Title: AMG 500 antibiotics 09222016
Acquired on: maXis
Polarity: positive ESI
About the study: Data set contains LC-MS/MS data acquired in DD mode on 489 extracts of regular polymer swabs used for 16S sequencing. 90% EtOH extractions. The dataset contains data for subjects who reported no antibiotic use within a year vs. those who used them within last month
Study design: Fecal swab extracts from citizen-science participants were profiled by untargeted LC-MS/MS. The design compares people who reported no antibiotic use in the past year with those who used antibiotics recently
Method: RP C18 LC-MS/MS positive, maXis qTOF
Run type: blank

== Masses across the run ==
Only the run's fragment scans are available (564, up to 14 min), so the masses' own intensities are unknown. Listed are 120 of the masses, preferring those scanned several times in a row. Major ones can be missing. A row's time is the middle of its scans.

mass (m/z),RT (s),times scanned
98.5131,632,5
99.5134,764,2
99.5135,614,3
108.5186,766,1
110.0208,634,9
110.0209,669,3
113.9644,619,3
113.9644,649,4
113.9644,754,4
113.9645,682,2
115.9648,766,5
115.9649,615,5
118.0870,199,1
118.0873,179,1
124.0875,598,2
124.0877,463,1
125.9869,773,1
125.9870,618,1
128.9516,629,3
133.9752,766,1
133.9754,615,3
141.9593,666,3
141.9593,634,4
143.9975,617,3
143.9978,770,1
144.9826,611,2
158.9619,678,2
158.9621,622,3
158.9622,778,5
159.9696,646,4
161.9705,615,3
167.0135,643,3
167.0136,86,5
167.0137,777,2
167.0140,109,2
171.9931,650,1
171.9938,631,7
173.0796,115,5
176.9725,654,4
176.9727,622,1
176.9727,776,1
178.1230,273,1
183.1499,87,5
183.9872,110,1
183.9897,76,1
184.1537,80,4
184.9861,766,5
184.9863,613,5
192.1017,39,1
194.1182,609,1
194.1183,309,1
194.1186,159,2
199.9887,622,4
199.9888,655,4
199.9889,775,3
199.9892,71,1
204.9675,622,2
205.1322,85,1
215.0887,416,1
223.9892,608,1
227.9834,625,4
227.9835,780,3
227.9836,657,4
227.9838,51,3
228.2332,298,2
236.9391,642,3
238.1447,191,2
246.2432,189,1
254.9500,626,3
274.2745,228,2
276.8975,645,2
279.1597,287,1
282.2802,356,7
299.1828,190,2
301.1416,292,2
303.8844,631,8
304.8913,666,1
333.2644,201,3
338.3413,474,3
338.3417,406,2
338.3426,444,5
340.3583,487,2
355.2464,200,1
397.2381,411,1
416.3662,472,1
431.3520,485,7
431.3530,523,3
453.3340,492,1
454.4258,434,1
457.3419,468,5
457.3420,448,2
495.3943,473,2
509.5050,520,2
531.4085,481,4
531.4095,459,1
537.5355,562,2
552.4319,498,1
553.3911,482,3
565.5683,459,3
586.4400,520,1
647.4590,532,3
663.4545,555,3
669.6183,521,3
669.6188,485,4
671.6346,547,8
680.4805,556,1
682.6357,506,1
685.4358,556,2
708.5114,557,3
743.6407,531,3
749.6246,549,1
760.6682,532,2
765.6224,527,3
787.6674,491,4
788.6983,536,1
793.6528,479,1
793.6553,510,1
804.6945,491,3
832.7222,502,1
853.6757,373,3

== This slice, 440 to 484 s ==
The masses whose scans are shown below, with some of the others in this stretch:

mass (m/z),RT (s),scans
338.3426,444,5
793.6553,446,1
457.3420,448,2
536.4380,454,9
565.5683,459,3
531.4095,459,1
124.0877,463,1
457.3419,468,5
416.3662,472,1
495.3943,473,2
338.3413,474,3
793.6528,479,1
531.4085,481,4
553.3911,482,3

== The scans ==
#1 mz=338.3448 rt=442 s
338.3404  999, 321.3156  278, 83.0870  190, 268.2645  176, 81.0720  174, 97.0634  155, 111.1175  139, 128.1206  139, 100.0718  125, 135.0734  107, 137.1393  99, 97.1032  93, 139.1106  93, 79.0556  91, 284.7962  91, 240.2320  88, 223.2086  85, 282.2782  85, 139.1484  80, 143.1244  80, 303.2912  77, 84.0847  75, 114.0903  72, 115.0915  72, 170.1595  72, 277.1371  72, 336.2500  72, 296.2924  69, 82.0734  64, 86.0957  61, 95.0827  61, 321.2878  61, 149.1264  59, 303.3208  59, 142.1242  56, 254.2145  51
Unknown.

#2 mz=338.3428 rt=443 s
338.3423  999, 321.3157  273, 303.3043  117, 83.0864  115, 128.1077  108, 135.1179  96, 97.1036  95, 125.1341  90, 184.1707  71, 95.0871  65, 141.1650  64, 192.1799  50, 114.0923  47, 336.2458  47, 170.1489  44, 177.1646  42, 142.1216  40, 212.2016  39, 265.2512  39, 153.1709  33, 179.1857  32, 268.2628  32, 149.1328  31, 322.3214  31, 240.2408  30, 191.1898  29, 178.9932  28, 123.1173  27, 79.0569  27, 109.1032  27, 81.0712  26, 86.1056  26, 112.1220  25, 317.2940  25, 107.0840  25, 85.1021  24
A weak lead: FA 22:1 amide, C22H43NO, [M+H]+.
Peaks: m/z 338.3423 C22H44NO+ (precursor) | m/z 321.3157 C22H41O+ (NH3 lost) | m/z 303.3043 C22H39+ (H2O + NH3 lost) | m/z 268.2628 C17H34NO+ (C5H10 lost) | m/z 265.2512 C18H33O+ (C4H11N lost) | m/z 212.2016 C13H26NO+ | m/z 184.1707 C11H22NO+ | m/z 177.1646 C13H21+ | m/z 149.1328 C11H17+ | m/z 142.1216 C8H16NO+ | m/z 128.1077 C7H14NO+ | m/z 123.1173 C9H15+ | m/z 114.0923 C6H12NO+ | m/z 85.1021 C6H13+ | m/z 83.0864 C6H11+

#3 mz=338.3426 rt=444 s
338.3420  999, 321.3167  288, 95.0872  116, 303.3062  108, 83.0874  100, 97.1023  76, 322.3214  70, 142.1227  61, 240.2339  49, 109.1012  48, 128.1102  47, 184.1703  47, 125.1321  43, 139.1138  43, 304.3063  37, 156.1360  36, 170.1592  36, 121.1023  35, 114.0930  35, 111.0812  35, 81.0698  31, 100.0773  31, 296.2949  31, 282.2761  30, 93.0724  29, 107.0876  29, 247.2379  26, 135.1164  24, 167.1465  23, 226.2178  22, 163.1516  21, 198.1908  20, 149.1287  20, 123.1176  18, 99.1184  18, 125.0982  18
Composition C22H44NO+; not identified further. A better scan would help confirm this.

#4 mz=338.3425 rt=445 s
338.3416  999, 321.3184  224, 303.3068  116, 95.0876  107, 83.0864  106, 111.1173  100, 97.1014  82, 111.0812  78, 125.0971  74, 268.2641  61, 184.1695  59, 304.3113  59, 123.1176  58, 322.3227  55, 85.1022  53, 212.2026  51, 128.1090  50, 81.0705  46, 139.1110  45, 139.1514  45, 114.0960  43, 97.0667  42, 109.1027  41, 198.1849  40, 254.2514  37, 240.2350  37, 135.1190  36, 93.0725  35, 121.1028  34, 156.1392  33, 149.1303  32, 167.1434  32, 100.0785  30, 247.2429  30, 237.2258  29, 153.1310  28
A weak lead: FA 22:1 amide, C22H43NO, [M+H]+.

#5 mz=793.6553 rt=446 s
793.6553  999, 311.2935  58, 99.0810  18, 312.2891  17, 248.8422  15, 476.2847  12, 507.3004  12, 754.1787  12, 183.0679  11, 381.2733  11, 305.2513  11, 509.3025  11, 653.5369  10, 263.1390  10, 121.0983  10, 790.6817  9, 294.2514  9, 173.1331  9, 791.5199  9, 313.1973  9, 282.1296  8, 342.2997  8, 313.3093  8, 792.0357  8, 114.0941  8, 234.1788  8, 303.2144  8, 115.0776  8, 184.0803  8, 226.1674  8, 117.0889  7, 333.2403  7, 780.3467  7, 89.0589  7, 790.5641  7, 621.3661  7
Not annotated.

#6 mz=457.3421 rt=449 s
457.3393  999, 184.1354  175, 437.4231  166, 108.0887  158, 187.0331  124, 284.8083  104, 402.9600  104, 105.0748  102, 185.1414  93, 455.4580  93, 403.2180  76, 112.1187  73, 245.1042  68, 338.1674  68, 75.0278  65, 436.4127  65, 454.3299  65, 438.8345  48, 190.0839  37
Tentative composition C28H45N2O3+. A better scan would help confirm this.

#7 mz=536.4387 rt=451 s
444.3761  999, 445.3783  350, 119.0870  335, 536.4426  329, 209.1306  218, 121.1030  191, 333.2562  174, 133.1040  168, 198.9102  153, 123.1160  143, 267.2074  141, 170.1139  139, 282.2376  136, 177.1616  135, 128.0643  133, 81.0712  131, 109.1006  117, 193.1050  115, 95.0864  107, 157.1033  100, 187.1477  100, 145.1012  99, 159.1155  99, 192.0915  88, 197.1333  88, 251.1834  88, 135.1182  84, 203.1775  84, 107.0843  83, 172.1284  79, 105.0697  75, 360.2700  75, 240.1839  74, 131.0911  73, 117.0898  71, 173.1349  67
No confident match or formula.

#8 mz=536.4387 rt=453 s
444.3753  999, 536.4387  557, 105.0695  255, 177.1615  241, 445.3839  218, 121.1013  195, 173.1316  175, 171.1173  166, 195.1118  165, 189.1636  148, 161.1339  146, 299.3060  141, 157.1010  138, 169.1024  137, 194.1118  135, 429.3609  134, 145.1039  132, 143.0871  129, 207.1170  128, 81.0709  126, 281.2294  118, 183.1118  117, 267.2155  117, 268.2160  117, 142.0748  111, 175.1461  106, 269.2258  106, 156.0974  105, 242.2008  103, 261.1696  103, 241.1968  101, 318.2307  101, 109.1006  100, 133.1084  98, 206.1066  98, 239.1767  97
No confident match or formula.

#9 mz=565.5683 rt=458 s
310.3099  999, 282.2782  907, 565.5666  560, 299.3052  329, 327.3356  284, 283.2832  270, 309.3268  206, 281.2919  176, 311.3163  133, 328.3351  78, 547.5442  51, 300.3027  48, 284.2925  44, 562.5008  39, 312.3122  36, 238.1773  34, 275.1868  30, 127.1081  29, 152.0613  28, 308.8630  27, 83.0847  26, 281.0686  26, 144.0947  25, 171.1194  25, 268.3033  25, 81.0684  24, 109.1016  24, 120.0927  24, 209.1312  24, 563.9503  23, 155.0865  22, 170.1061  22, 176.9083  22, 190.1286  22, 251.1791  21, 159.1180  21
[M+H]+ of C36H72N2O2; probably N-[2-(hexadecanoylamino)ethyl]octadecanamide, CCCCCCCCCCCCCCCCCC(=O)NCCNC(=O)CCCCCCCCCCCCCCC or a near isomer.
Peaks: m/z 565.5666 C36H73N2O2+ (precursor) | m/z 327.3356 C20H43N2O+ | m/z 310.3099 C20H40NO+ | m/z 309.3268 C20H41N2+ | m/z 299.3052 C18H39N2O+ | m/z 282.2782 C18H36NO+

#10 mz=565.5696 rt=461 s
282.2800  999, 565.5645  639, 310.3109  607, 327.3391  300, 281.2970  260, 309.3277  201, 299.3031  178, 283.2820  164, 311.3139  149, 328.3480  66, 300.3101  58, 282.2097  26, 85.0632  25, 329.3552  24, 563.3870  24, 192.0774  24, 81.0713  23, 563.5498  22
[M+H]+ of C36H72N2O2; a weak lead is N-[2-(hexadecanoylamino)ethyl]octadecanamide, CCCCCCCCCCCCCCCCCC(=O)NCCNC(=O)CCCCCCCCCCCCCCC or something close to it. A better scan would help confirm this.
Peaks: m/z 565.5645 C36H73N2O2+ (precursor) | m/z 310.3109 C20H40NO+ | m/z 309.3277 C20H41N2+ | m/z 282.2800 C18H36NO+

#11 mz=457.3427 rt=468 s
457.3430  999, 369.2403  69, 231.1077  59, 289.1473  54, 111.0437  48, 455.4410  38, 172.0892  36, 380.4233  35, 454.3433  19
Tentative composition C28H45N2O3+.

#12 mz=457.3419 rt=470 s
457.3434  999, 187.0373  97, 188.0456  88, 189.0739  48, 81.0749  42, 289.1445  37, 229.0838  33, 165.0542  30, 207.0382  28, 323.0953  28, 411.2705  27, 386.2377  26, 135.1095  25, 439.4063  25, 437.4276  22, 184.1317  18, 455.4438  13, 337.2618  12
Tentative composition C24H51NaO4P+. Another ion of the same compound would help confirm this.

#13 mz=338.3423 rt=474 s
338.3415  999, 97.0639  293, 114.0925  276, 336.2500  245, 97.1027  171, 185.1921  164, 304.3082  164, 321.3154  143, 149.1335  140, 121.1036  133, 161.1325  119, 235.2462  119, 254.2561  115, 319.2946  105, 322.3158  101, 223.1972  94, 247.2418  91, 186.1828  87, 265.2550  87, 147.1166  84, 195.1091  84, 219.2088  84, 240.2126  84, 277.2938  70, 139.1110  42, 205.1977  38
Tentative composition C22H44NO+.

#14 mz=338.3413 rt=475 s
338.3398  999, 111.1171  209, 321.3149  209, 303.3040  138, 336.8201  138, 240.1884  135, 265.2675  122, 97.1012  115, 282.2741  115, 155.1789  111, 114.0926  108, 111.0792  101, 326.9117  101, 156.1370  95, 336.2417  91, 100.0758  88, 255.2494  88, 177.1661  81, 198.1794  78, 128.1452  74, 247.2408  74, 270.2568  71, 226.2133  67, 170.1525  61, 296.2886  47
Likely formula C22H43NO ([M+H]+, ion C22H44NO+).

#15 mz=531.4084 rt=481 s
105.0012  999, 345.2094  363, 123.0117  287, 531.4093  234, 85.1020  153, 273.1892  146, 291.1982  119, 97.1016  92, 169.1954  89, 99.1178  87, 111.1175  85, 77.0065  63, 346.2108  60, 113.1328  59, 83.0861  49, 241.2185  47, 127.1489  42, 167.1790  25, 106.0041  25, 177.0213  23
Level 2: C30H58O5S | [M+H]+ | CCCCCCCCCCCCOC(=O)CCSCCC(=O)OCCCCCCC(O)CCCCC The spectrum does not place double bonds or branches.
Peaks: m/z 531.4093 C30H59O5S+ (precursor) | m/z 345.2094 C18H33O4S+ | m/z 291.1982 C15H31O3S+ | m/z 273.1892 C15H29O2S+ | m/z 177.0213 C6H9O4S+ | m/z 169.1954 C12H25+ | m/z 167.1790 C12H23+ | m/z 127.1489 C9H19+ | m/z 123.0117 C3H7O3S+ | m/z 113.1328 C8H17+ | m/z 111.1175 C8H15+ | m/z 105.0012 C3H5O2S+ | m/z 99.1178 C7H15+ | m/z 97.1016 C7H13+ | m/z 85.1020 C6H13+ | m/z 83.0861 C6H11+ | m/z 77.0065 C2H5OS+

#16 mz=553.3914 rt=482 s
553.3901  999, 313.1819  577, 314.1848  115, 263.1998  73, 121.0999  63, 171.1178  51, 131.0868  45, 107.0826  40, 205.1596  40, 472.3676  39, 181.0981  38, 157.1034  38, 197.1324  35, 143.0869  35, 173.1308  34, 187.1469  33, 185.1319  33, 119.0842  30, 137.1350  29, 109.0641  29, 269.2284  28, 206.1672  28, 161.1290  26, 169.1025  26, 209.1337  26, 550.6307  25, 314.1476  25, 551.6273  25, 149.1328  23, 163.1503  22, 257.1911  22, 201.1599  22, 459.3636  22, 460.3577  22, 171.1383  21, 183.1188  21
Elutes with scan 15, and the two masses fit one molecule, C30H58O5S, as [M+H]+ there and [M+Na]+ here. That would make the ion C30H58NaO5S+.
Peaks: m/z 553.3901 C30H58NaO5S+ (precursor) | m/z 269.2284 C17H33S+ | m/z 263.1998 C17H27O2+ | m/z 205.1596 C14H21O+ | m/z 187.1469 C14H19+ | m/z 185.1319 C14H17+ | m/z 171.1178 C13H15+ | m/z 169.1025 C8H18NaS+ | m/z 157.1034 C9H17S+ | m/z 149.1328 C11H17+ | m/z 109.0641 C7H9O+

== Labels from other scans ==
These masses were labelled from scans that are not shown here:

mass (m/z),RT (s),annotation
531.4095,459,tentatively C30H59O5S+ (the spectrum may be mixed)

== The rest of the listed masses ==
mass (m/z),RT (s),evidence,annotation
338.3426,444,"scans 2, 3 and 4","tentatively FA 22:1 amide, C22H43NO [M+H]+, usually a lab contaminant"
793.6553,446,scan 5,unknown
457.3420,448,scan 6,tentatively C28H45N2O3+
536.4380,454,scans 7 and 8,unknown
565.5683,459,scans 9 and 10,"likely N-[2-(hexadecanoylamino)ethyl]octadecanamide or an isomer, C36H72N2O2 [M+H]+, usually a lab contaminant"
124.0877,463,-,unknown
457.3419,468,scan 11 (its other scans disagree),tentatively C28H45N2O3+
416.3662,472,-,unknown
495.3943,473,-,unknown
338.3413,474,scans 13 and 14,probably C22H43NO [M+H]+
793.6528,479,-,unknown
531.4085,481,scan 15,"putatively CCCCCCCCCCCCOC(=O)CCSCCC(=O)OCCCCCCC(O)CCCCC or an isomer, C30H58O5S [M+H]+, usually a lab contaminant"
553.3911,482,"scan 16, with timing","probably [M+Na]+ of the molecule that gives 531.4085 (putatively CCCCCCCCCCCCOC(=O)CCSCCC(=O)OCCCCCCC(O)CCCCC or an isomer), usually a lab contaminant"

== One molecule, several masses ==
- At 481 s, 2 masses probably come from one molecule, putatively CCCCCCCCCCCCOC(=O)CCSCCC(=O)OCCCCCCC(O)CCCCC or an isomer (C30H58O5S), usually a lab contaminant: 531.4085 [M+H]+ and 553.3911 [M+Na]+.